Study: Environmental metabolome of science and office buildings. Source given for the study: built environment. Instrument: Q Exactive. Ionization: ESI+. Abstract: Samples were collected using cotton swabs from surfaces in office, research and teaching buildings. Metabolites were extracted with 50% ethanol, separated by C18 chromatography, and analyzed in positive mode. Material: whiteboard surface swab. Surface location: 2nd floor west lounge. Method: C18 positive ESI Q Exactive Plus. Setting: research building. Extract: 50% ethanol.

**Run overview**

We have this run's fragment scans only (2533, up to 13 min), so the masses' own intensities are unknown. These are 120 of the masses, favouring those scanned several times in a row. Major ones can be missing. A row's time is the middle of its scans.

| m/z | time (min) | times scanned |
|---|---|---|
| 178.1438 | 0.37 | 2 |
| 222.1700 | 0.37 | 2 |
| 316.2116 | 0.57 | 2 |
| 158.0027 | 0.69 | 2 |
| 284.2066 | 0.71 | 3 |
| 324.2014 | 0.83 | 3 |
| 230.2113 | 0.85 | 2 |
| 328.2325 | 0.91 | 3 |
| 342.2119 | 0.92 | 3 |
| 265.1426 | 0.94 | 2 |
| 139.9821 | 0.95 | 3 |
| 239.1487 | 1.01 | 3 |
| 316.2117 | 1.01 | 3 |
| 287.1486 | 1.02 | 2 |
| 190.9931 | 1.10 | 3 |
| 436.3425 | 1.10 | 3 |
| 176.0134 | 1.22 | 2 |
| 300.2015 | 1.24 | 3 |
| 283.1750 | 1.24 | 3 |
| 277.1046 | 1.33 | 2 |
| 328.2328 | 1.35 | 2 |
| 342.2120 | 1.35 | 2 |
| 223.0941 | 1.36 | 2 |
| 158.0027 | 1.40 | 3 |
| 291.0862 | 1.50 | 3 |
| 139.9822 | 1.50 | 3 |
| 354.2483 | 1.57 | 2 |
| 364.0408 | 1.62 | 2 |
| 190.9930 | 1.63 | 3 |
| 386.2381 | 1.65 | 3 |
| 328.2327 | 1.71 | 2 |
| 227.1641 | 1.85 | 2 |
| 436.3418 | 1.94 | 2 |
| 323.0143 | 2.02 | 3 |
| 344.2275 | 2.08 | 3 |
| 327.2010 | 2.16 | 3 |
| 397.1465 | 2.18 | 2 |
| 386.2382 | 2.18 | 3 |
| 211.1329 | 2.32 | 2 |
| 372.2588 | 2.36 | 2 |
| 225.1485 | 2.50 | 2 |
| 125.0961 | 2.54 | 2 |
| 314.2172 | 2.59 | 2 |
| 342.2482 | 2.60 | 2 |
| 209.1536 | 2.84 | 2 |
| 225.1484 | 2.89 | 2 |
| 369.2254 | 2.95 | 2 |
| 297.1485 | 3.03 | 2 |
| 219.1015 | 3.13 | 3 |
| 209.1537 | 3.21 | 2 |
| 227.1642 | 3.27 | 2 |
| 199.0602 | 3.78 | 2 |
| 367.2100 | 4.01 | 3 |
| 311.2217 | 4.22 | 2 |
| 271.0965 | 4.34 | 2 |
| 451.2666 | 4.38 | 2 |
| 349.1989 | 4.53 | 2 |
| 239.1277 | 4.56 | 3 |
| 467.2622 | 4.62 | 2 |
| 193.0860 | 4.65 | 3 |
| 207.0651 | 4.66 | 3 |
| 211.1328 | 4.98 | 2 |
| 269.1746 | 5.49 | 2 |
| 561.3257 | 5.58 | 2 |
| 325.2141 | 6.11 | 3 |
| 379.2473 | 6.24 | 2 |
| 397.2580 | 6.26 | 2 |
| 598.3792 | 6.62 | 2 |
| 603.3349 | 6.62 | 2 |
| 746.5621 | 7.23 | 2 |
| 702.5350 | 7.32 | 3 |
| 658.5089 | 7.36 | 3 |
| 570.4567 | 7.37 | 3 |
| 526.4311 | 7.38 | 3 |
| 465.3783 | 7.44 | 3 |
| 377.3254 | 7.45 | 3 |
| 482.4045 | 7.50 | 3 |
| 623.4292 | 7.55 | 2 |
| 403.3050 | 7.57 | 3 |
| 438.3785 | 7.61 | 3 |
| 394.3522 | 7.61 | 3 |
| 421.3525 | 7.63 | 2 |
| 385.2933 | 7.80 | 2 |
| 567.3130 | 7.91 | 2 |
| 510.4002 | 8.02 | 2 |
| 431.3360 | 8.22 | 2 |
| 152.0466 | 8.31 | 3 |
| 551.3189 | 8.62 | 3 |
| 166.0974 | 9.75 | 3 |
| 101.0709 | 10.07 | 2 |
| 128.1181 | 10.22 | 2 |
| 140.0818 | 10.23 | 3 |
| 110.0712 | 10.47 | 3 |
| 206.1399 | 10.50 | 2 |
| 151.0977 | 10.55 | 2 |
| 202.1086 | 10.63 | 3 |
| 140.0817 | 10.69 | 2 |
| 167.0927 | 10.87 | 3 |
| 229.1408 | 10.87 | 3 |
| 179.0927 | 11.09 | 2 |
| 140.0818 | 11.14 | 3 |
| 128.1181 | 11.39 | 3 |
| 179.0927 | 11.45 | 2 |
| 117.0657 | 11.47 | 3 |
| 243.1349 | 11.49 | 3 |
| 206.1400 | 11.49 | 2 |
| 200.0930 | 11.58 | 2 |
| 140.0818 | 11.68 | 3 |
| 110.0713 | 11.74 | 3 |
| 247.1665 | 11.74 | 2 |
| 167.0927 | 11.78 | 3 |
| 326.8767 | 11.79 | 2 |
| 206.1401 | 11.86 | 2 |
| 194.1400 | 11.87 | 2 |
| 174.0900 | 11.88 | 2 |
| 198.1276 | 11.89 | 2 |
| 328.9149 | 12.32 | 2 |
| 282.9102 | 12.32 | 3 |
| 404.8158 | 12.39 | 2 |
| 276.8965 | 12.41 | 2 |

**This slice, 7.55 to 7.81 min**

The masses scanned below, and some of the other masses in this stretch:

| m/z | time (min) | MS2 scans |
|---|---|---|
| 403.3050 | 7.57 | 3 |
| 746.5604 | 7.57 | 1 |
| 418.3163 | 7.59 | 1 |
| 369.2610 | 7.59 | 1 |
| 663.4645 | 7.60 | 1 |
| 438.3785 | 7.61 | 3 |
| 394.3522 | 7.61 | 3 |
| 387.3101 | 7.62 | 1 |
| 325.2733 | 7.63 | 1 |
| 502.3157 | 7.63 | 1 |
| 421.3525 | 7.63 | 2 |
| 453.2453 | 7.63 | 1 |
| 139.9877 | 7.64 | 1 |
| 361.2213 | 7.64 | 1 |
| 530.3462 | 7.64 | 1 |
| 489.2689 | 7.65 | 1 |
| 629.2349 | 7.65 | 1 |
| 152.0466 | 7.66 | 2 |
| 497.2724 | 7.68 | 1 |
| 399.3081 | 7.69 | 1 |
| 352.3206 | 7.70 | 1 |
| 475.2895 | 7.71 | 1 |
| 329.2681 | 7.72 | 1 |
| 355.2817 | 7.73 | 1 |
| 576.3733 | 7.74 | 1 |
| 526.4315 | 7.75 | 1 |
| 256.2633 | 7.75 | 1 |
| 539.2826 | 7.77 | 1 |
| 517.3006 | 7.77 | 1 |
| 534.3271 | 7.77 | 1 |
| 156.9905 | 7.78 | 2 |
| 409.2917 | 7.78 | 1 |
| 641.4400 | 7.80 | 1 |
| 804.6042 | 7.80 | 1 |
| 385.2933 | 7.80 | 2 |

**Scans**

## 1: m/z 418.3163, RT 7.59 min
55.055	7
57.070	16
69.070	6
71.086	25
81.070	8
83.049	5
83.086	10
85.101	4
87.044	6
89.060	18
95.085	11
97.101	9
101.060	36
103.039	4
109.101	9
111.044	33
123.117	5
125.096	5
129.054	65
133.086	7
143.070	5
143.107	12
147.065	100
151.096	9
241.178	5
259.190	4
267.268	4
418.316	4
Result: Best ion formula, uncertain: C22H44NO6+. Estimated probability 0.83.
Fragment ions:
- 418.316 C22H44NO6+ (precursor)
- 267.268 C18H35O+ (loss of C4H9NO5)
- 259.190 C14H27O4+ (loss of C8H17NO2)
- 151.096 C6H15O4+
- 147.065 C6H11O4+
- 143.107 C8H15O2+
- 143.070 C7H11O3+
- 129.054 C6H9O3+
- 125.096 C8H13O+
- 123.117 C9H15+
- 111.044 C6H7O2+
- 109.101 C8H13+
- 101.060 C5H9O2+
- 97.101 C7H13+
- 95.085 C7H11+
- 87.044 C4H7O2+
- 85.101 C6H13+
- 83.086 C6H11+
- 83.049 C5H7O+
- 81.070 C6H9+
- 71.086 C5H11+
- 69.070 C5H9+
- 57.070 C4H9+
- 55.055 C4H7+

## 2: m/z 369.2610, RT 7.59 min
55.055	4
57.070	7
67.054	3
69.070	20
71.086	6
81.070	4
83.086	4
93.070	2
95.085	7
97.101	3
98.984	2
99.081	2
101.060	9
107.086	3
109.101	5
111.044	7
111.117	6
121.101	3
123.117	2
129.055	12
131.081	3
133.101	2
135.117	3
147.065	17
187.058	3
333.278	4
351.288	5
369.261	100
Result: Ranked ion formulas (unconfirmed): C19H38NaO5+ 0.09. Fragments with one fitting formula: 147.065 C6H11O4+, 135.117 C10H15+, 133.101 C10H13+, 131.081 C5H11N2O2+, 129.055 C6H9O3+, 123.117 C9H15+, 121.101 C9H13+, 111.117 C8H15+, 111.044 C6H7O2+, 109.101 C8H13+, 107.086 C8H11+, 101.060 C5H9O2+, 99.081 C6H11O+, 97.101 C7H13+, 95.085 C7H11+, 93.070 C7H9+, 83.086 C6H11+, 81.070 C6H9+, 71.086 C5H11+, 69.070 C5H9+, 67.054 C5H7+, 57.070 C4H9+, 55.055 C4H7+.

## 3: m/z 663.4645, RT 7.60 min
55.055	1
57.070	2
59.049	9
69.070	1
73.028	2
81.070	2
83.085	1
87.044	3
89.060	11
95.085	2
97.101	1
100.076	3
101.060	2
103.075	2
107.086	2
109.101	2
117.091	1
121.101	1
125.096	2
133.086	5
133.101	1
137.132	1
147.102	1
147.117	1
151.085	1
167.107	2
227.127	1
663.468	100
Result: Best ion formula, uncertain: C33H68NaO11+. Another ion of the same compound would help confirm this. Estimated probability 0.54.
Fragment ions:
- 663.468 C33H68NaO11+ (precursor)
- 227.127 C12H19O4+
- 167.107 C10H15O2+
- 147.117 C11H15+
- 147.102 C7H15O3+
- 137.132 C10H17+
- 133.101 C10H13+
- 133.086 C6H13O3+
- 125.096 C8H13O+
- 121.101 C9H13+
- 117.091 C6H13O2+
- 109.101 C8H13+
- 107.086 C8H11+
- 103.075 C5H11O2+
- 101.060 C5H9O2+
- 97.101 C7H13+
- 95.085 C7H11+
- 89.060 C4H9O2+
- 87.044 C4H7O2+
- 83.085 C6H11+
- 81.070 C6H9+
- 73.028 C3H5O2+
- 69.070 C5H9+
- 59.049 C3H7O+
- 57.070 C4H9+
- 55.055 C4H7+

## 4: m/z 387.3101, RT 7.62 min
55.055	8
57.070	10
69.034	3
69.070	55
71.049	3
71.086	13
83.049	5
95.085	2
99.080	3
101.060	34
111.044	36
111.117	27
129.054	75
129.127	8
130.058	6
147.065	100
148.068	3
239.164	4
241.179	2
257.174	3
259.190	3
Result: C22H43O5+; most likely C22H42O5 as [M+H]+. No structure assigned. Estimated probability 0.98. Likely class: Fatty Acyls.
Fragment ions:
- 147.065 C6H11O4+
- 129.127 C8H17O+
- 129.054 C6H9O3+
- 111.117 C8H15+
- 111.044 C6H7O2+
- 101.060 C5H9O2+
- 83.049 C5H7O+
- 71.086 C5H11+
- 69.070 C5H9+
- 57.070 C4H9+
- 55.055 C4H7+

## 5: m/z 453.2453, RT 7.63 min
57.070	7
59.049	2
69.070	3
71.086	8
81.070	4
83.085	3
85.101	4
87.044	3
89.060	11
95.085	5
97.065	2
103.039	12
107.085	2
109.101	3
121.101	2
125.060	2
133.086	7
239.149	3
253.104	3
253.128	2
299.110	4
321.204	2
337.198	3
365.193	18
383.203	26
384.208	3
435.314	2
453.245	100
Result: Ranked ion formulas (unconfirmed): C22H38NaO8+ 0.28. Fragments with one fitting formula: 133.086 C6H13O3+, 125.060 C7H9O2+, 121.101 C9H13+, 109.101 C8H13+, 107.085 C8H11+, 103.039 C4H7O3+, 97.065 C6H9O+, 95.085 C7H11+, 89.060 C4H9O2+, 87.044 C4H7O2+, 85.101 C6H13+, 83.085 C6H11+, 81.070 C6H9+, 71.086 C5H11+, 69.070 C5H9+, 59.049 C3H7O+, 57.070 C4H9+. Commonly read as 133.086 (polyethylene glycol unit), 89.060 (polyethylene glycol unit), though other structures fit.

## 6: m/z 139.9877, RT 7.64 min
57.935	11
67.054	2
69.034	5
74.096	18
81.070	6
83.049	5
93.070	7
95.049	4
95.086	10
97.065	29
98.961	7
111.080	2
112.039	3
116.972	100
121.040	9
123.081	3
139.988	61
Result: Likely inorganic or metal-containing ion. This scan alone may not settle the call. Estimated probability 0.78.

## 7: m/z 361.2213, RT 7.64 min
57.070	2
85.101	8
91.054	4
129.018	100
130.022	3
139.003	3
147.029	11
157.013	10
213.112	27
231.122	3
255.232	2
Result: Likely Tributyl citrate, CCCCOC(=O)CC(O)(CC(=O)OCCCC)C(=O)OCCCC (C18H32O7, [M+H]+). Estimated probability 0.72. Likely class: Carboxylic acids and derivatives.
Fragment ions:
- 213.112 C11H17O4+ (loss of C7H16O3)
- 157.013 C6H5O5+
- 147.029 C5H7O5+
- 129.018 C5H5O4+
- 91.054 C7H7+
- 85.101 C6H13+
Chance of each structure for C18H32O7 [M+H]+:
- Tributyl citrate, CCCCOC(=O)CC(O)(CC(=O)OCCCC)C(=O)OCCCC 0.72
- dibutyl 2-(1-butylperoxyethenyl)-2-hydroxybutanedioate, C=C(OOCCCC)C(O)(CC(=O)OCCCC)C(=O)OCCCC 0.05
- tris(2-methylpropyl) 2-hydroxypropane-1,2,3-tricarboxylate, CC(C)COC(=O)CC(O)(CC(=O)OCC(C)C)C(=O)OCC(C)C 0.04
- not listed 0.19

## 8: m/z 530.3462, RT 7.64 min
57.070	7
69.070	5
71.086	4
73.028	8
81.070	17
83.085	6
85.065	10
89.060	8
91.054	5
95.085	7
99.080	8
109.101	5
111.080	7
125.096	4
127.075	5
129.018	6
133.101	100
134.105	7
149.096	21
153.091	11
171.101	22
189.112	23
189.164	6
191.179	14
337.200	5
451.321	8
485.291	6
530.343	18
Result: C31H48NO6+; most likely C31H44O6 as [M+NH4]+. No structure assigned. Estimated probability 0.85. Likely class: Benzene and substituted derivatives.
Fragment ions:
- 530.343 C31H48NO6+ (precursor)
- 485.291 C29H41O6+ (loss of C2H7N)
- 451.321 C30H43O3+ (loss of CH5NO3)
- 337.200 C19H29O5+ (loss of C12H19NO)
- 191.179 C14H23+
- 189.164 C14H21+
- 189.112 C9H17O4+
- 171.101 C9H15O3+
- 153.091 C9H13O2+
- 149.096 C10H13O+
- 133.101 C10H13+
- 129.018 C5H5O4+
- 127.075 C7H11O2+
- 125.096 C8H13O+
- 111.080 C7H11O+
- 109.101 C8H13+
- 99.080 C6H11O+
- 95.085 C7H11+
- 91.054 C7H7+
- 85.065 C5H9O+
- 83.085 C6H11+
- 81.070 C6H9+
- 73.028 C3H5O2+
- 71.086 C5H11+
- 69.070 C5H9+
- 57.070 C4H9+

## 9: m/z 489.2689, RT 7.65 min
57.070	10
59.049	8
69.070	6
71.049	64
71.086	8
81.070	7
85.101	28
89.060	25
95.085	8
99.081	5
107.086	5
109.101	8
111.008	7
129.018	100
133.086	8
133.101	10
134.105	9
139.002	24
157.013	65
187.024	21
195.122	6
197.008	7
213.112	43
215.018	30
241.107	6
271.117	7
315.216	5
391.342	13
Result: C24H41O10+; most likely C24H40O10 as [M+H]+. No structure assigned. Estimated probability 0.82.
Fragment ions:
- 315.216 C17H31O5+ (loss of C7H10O5)
- 271.117 C13H19O6+
- 241.107 C12H17O5+
- 215.018 C8H7O7+
- 213.112 C11H17O4+
- 197.008 C8H5O6+
- 195.122 C8H19O5+
- 187.024 C7H7O6+
- 157.013 C6H5O5+
- 133.101 C10H13+
- 133.086 C6H13O3+
- 129.018 C5H5O4+
- 111.008 C5H3O3+
- 109.101 C8H13+
- 107.086 C8H11+
- 99.081 C6H11O+
- 95.085 C7H11+
- 89.060 C4H9O2+
- 85.101 C6H13+
- 81.070 C6H9+
- 71.086 C5H11+
- 71.049 C4H7O+
- 69.070 C5H9+
- 59.049 C3H7O+
- 57.070 C4H9+
Chance of each structure for C24H40O10 [M+H]+:
- CCCCOC(=O)CC(CC(=O)O)(OC(=O)CCCCCCCCC(=O)O)C(=O)OCCCC 0.21
- not listed 0.79

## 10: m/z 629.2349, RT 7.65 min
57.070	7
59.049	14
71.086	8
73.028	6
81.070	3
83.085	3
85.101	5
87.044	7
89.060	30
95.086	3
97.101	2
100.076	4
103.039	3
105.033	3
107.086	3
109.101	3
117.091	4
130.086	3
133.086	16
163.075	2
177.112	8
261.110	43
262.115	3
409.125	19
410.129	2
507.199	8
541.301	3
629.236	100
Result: C34H38NaO10+; most likely C34H38O10 as [M+Na]+. No structure assigned. This scan alone may not settle the call. Estimated probability 0.75.
Fragment ions:
- 629.236 C34H38NaO10+ (precursor)
- 507.199 C27H32NaO8+ (loss of C7H6O2)
- 409.125 C21H22NaO7+
- 261.110 C13H18NaO4+
- 163.075 C10H11O2+
- 117.091 C6H13O2+
- 109.101 C8H13+
- 107.086 C8H11+
- 105.033 C7H5O+
- 103.039 C4H7O3+
- 97.101 C7H13+
- 95.086 C7H11+
- 87.044 C4H7O2+
- 85.101 C6H13+
- 83.085 C6H11+
- 81.070 C6H9+
- 73.028 C3H5O2+
- 71.086 C5H11+
- 59.049 C3H7O+
- 57.070 C4H9+

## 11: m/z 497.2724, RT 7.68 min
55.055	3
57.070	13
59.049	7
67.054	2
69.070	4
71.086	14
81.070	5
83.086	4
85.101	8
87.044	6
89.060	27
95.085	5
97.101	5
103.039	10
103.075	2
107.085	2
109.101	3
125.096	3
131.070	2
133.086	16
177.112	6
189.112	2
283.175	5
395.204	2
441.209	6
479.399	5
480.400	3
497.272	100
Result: C24H42NaO9+; most likely C24H42O9 as [M+Na]+. No structure assigned. This scan alone may not settle the call. Estimated probability 0.84.
Fragment ions:
- 497.272 C24H42NaO9+ (precursor)
- 441.209 C20H34NaO9+ (loss of C4H8)
- 395.204 C19H32NaO7+ (loss of C5H10O2)
- 283.175 C12H27O7+
- 189.112 C9H17O4+
- 177.112 C8H17O4+
- 133.086 C6H13O3+
- 131.070 C6H11O3+
- 125.096 C8H13O+
- 109.101 C8H13+
- 107.085 C8H11+
- 103.075 C5H11O2+
- 103.039 C4H7O3+
- 97.101 C7H13+
- 95.085 C7H11+
- 89.060 C4H9O2+
- 87.044 C4H7O2+
- 85.101 C6H13+
- 83.086 C6H11+
- 81.070 C6H9+
- 71.086 C5H11+
- 69.070 C5H9+
- 67.054 C5H7+
- 59.049 C3H7O+
- 57.070 C4H9+
- 55.055 C4H7+

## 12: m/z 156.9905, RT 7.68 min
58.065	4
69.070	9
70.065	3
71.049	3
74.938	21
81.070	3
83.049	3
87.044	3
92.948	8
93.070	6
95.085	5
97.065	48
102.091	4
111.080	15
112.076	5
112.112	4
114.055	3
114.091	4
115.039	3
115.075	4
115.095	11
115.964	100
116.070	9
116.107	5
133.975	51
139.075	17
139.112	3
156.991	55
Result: Likely inorganic or metal-containing ion. This scan alone may not settle the call. Estimated probability 0.78.

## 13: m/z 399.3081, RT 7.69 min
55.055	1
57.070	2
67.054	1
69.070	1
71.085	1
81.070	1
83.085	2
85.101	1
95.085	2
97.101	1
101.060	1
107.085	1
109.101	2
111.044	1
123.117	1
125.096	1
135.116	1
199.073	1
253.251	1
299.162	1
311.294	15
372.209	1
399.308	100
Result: Best ion formula, uncertain: C21H44NaO5+. This scan alone may not settle the call. Estimated probability 0.71.
Fragment ions:
- 399.308 C21H44NaO5+ (precursor)
- 311.294 C20H39O2+
- 125.096 C8H13O+
- 123.117 C9H15+
- 109.101 C8H13+
- 97.101 C7H13+
- 95.085 C7H11+
- 85.101 C6H13+
- 83.085 C6H11+
- 81.070 C6H9+
- 71.085 C5H11+
- 69.070 C5H9+
- 67.054 C5H7+
- 57.070 C4H9+
- 55.055 C4H7+

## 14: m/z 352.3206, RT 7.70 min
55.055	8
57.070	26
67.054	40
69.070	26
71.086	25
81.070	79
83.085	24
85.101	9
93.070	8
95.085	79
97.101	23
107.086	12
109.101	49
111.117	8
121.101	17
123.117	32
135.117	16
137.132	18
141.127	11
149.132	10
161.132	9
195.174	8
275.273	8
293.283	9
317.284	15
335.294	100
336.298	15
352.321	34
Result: A weak lead: FA 22:3, C22H38O2, [M+NH4]+. Estimated probability 0.54.
Fragment ions:
- 352.321 C22H42NO2+ (precursor)
- 335.294 C22H39O2+ (loss of NH3)
- 317.284 C22H37O+ (loss of H2O + NH3)
- 293.283 C20H37O+ (loss of C2H5NO)
- 275.273 C20H35+ (loss of C2H7NO2)
- 195.174 C13H23O+ (loss of C9H19NO)
- 161.132 C12H17+
- 149.132 C11H17+
- 141.127 C9H17O+
- 137.132 C10H17+
- 135.117 C10H15+
- 123.117 C9H15+
- 121.101 C9H13+
- 111.117 C8H15+
- 109.101 C8H13+
- 107.086 C8H11+
- 97.101 C7H13+
- 95.085 C7H11+
- 93.070 C7H9+
- 85.101 C6H13+
- 83.085 C6H11+
- 81.070 C6H9+
- 71.086 C5H11+
- 69.070 C5H9+
- 67.054 C5H7+
- 57.070 C4H9+
- 55.055 C4H7+

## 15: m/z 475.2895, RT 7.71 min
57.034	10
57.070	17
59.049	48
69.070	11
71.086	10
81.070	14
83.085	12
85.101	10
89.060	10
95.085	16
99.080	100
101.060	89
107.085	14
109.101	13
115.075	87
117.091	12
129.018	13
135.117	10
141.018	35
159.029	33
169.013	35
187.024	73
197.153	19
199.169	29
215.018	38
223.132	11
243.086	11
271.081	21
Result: Comes out with scan 11, and the two masses fit one molecule, C24H42O9, as [M+Na]+ there and [M+H]+ here. The ion is then C24H43O9+.
Fragment ions:
- 243.086 C11H15O6+
- 223.132 C13H19O3+
- 215.018 C8H7O7+
- 199.169 C12H23O2+
- 197.153 C12H21O2+
- 187.024 C7H7O6+
- 169.013 C7H5O5+
- 159.029 C6H7O5+
- 141.018 C6H5O4+
- 135.117 C10H15+
- 129.018 C5H5O4+
- 117.091 C6H13O2+
- 115.075 C6H11O2+
- 109.101 C8H13+
- 107.085 C8H11+
- 101.060 C5H9O2+
- 99.080 C6H11O+
- 95.085 C7H11+
- 89.060 C4H9O2+
- 85.101 C6H13+
- 83.085 C6H11+
- 81.070 C6H9+
- 71.086 C5H11+
- 69.070 C5H9+
- 59.049 C3H7O+
- 57.070 C4H9+
- 57.034 C3H5O+

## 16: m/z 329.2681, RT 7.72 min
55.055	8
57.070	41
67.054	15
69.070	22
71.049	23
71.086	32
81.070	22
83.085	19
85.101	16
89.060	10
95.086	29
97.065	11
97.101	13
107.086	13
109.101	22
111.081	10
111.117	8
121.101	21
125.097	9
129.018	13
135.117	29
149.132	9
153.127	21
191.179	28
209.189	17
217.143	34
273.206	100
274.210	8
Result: Composition C19H37O4+; not identified further. Estimated probability 0.99.
Fragment ions:
- 273.206 C15H29O4+ (loss of C4H8)
- 217.143 C11H21O4+ (loss of C8H16)
- 209.189 C14H25O+ (loss of C5H12O3)
- 153.127 C10H17O+ (loss of C9H20O3)
- 149.132 C11H17+
- 135.117 C10H15+
- 125.097 C8H13O+
- 121.101 C9H13+
- 111.117 C8H15+
- 111.081 C7H11O+
- 109.101 C8H13+
- 107.086 C8H11+
- 97.101 C7H13+
- 97.065 C6H9O+
- 95.086 C7H11+
- 85.101 C6H13+
- 83.085 C6H11+
- 81.070 C6H9+
- 71.086 C5H11+
- 71.049 C4H7O+
- 69.070 C5H9+
- 67.054 C5H7+
- 57.070 C4H9+
- 55.055 C4H7+

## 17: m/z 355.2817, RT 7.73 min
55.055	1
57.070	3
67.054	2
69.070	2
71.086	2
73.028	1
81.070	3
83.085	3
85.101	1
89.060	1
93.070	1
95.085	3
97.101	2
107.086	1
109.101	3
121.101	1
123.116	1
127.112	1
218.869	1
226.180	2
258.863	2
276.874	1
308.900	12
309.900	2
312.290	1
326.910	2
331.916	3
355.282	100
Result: Best ion formula, uncertain: C19H40NaO4+. Estimated probability 0.77.
Fragment ions:
- 355.282 C19H40NaO4+ (precursor)
- 127.112 C8H15O+
- 123.116 C9H15+
- 121.101 C9H13+
- 109.101 C8H13+
- 107.086 C8H11+
- 97.101 C7H13+
- 95.085 C7H11+
- 93.070 C7H9+
- 85.101 C6H13+
- 83.085 C6H11+
- 81.070 C6H9+
- 73.028 C3H5O2+
- 71.086 C5H11+
- 69.070 C5H9+
- 67.054 C5H7+
- 57.070 C4H9+
- 55.055 C4H7+

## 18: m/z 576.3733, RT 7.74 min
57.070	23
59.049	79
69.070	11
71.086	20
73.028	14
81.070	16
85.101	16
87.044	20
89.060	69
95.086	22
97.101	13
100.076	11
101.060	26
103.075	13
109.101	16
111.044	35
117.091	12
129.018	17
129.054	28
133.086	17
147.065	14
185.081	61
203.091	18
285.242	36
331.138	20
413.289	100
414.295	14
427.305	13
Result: Best ion formula, uncertain: C29H54NO10+.
Fragment ions:
- 427.305 C24H43O6+ (loss of C5H11NO4)
- 413.289 C23H41O6+ (loss of C6H13NO4)
- 331.138 C15H23O8+
- 285.242 C17H33O3+
- 203.091 C9H15O5+
- 185.081 C9H13O4+
- 147.065 C6H11O4+
- 133.086 C6H13O3+
- 129.054 C6H9O3+
- 129.018 C5H5O4+
- 117.091 C6H13O2+
- 111.044 C6H7O2+
- 109.101 C8H13+
- 103.075 C5H11O2+
- 101.060 C5H9O2+
- 97.101 C7H13+
- 95.086 C7H11+
- 89.060 C4H9O2+
- 87.044 C4H7O2+
- 85.101 C6H13+
- 81.070 C6H9+
- 73.028 C3H5O2+
- 71.086 C5H11+
- 69.070 C5H9+
- 59.049 C3H7O+
- 57.070 C4H9+

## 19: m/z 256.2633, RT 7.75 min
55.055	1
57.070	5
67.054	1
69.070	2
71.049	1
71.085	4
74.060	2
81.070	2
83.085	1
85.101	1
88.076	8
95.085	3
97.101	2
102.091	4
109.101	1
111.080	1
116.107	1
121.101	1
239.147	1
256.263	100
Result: Palmitamide, C16H33NO, [M+H]+, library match (level 2). SMILES CCCCCCCCCCCCCCCC(N)=O Chain isomers are possible. Belongs to Lipids and lipid-like molecules > Fatty Acyls.
Fragment ions:
- 256.263 C16H34NO+ (precursor)
- 116.107 C6H14NO+ (loss of C10H20)
- 102.091 C5H12NO+ (loss of C11H22)
- 97.101 C7H13+ (loss of C9H21NO)
- 95.085 C7H11+
- 88.076 C4H10NO+ (loss of C12H24)
- 85.101 C6H13+ (loss of C10H21NO)
- 83.085 C6H11+ (loss of C10H23NO)
- 81.070 C6H9+
- 74.060 C3H8NO+ (loss of C13H26)
- 71.085 C5H11+ (loss of C11H23NO)
- 71.049 C4H7O+ (loss of C12H27N)
- 69.070 C5H9+ (loss of C11H25NO)
- 67.054 C5H7+
- 57.070 C4H9+ (loss of C12H25NO)
- 55.055 C4H7+

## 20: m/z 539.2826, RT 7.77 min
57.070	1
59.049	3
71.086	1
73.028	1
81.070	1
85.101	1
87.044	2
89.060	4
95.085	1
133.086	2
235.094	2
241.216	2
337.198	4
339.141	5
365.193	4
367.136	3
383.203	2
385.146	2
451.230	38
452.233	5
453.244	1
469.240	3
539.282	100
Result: C26H44NaO10+; most likely C26H44O10 as [M+Na]+. No structure assigned. Estimated probability 0.82. Likely class: Carboxylic acids and derivatives.
Fragment ions:
- 539.282 C26H44NaO10+ (precursor)
- 469.240 C22H38NaO9+ (loss of C4H6O)
- 451.230 C22H36NaO8+ (loss of C4H8O2)
- 385.146 C16H26NaO9+ (loss of C10H18O)
- 383.203 C18H32NaO7+ (loss of C8H12O3)
- 367.136 C16H24NaO8+ (loss of C10H20O2)
- 365.193 C18H30NaO6+ (loss of C8H14O4)
- 339.141 C15H24NaO7+
- 337.198 C17H30NaO5+
- 241.216 C15H29O2+
- 235.094 C11H16NaO4+
- 133.086 C6H13O3+
- 89.060 C4H9O2+
- 87.044 C4H7O2+
- 59.049 C3H7O+

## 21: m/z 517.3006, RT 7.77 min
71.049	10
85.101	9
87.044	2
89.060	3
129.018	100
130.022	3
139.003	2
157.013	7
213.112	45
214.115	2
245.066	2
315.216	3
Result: Appears at about the same time as scan 20, and the two masses fit one molecule, C26H44O10, as [M+Na]+ there and [M+H]+ here. The ion is then C26H45O10+.
Fragment ions:
- 213.112 C11H17O4+
- 157.013 C6H5O5+
- 129.018 C5H5O4+
- 85.101 C6H13+
- 71.049 C4H7O+

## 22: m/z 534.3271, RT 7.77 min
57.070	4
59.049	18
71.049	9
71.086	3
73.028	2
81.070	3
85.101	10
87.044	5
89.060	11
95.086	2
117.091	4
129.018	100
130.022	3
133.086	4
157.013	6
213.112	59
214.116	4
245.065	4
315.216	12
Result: Elutes with scan 20, and together they fit one molecule, C26H44O10, as [M+Na]+ there and [M+NH4]+ here. That would make the ion C26H48NO10+.
Fragment ions:
- 315.216 C17H31O5+
- 213.112 C11H17O4+
- 157.013 C6H5O5+
- 129.018 C5H5O4+
- 117.091 C6H13O2+
- 89.060 C4H9O2+
- 87.044 C4H7O2+
- 85.101 C6H13+
- 71.049 C4H7O+
- 59.049 C3H7O+

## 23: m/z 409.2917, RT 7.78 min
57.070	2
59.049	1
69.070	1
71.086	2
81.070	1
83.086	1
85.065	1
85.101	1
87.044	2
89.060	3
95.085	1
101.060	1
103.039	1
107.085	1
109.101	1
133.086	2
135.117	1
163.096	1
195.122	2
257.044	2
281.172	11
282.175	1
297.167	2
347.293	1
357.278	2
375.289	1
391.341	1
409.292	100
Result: Fragments with one fitting formula: 163.096 C7H15O4+, 135.117 C10H15+, 133.086 C6H13O3+, 109.101 C8H13+, 107.085 C8H11+, 103.039 C4H7O3+, 101.060 C5H9O2+, 95.085 C7H11+, 89.060 C4H9O2+, 87.044 C4H7O2+, 85.101 C6H13+, 85.065 C5H9O+, 83.086 C6H11+, 81.070 C6H9+, 71.086 C5H11+, 69.070 C5H9+, 59.049 C3H7O+, 57.070 C4H9+. Commonly read as 133.086 (polyethylene glycol unit), 89.060 (polyethylene glycol unit), though other structures fit.

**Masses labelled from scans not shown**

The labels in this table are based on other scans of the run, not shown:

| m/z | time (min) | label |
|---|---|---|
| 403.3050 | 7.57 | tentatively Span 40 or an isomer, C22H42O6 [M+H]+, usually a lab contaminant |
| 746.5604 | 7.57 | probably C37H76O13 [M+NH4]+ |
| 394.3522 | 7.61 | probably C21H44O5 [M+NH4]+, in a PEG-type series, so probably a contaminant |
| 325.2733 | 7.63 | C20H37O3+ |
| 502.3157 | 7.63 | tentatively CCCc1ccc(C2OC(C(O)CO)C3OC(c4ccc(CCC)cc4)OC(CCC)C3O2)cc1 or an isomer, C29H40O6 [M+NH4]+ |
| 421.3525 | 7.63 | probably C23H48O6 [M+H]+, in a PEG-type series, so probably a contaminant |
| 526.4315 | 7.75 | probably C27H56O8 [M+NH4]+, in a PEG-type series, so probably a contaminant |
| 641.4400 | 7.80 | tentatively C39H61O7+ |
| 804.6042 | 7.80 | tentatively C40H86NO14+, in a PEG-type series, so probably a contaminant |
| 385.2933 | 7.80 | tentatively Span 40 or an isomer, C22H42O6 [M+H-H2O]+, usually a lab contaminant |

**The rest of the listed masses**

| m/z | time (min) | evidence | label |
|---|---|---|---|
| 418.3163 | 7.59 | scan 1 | tentatively C22H44NO6+ |
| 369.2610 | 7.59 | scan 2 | unknown |
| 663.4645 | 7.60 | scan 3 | tentatively C33H68NaO11+ |
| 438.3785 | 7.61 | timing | probably [M+NH4]+ of the molecule that gives 421.3525 (C23H48O6), in a PEG-type series, so probably a contaminant |
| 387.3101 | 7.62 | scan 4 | probably C22H42O5 [M+H]+ |
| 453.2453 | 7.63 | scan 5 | unknown |
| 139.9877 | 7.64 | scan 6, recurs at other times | probably an inorganic or metal-containing ion (perhaps background, or a peak's tail) |
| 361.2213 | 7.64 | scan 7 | likely Tributyl citrate, C18H32O7 [M+H]+, usually a lab contaminant |
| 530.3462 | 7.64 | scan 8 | probably C31H44O6 [M+NH4]+ |
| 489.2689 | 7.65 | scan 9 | probably C24H40O10 [M+H]+ |
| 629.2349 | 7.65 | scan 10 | probably C34H38O10 [M+Na]+ |
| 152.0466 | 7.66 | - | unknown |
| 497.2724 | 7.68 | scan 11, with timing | probably [M+Na]+ of the molecule that gives 475.2895 (C24H42O9) |
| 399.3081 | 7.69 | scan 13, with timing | probably [M+Na]+ of the molecule that gives 394.3522 (C21H44O5), in a PEG-type series, so probably a contaminant |
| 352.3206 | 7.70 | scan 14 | tentatively FA 22:3, C22H38O2 [M+NH4]+ |
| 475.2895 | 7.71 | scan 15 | probably C24H42O9 [M+H]+ |
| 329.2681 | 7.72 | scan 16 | C19H37O4+ |
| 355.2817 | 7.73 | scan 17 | tentatively C19H40NaO4+ |
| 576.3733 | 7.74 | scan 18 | tentatively C29H54NO10+ |
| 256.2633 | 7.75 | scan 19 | putatively Palmitamide or an isomer, C16H33NO [M+H]+, usually a lab contaminant |
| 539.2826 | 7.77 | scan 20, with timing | probably [M+Na]+ of the molecule that gives 534.3271 (C26H44O10) |
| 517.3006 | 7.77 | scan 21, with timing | probably [M+H]+ of the molecule that gives 534.3271 (C26H44O10) |
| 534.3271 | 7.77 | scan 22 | probably C26H44O10 [M+NH4]+ |
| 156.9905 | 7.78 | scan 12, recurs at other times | probably an inorganic or metal-containing ion (perhaps background, or a peak's tail) |
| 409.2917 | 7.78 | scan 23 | unknown |

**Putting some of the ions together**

- At 7.61 min, 2 masses probably come from one molecule, C21H44O5, in a PEG-type series, so probably a contaminant: 394.3522 [M+NH4]+ and 399.3081 [M+Na]+.
- At 7.63 min, 2 masses probably come from one molecule, C23H48O6, in a PEG-type series, so probably a contaminant: 421.3525 [M+H]+ and 438.3785 [M+NH4]+.
- At 7.71 min, 2 masses probably come from one molecule, C24H42O9: 475.2895 [M+H]+ and 497.2724 [M+Na]+.
- At 7.77 min, 3 masses probably come from one molecule, C26H44O10: 534.3271 [M+NH4]+, 517.3006 [M+H]+ and 539.2826 [M+Na]+.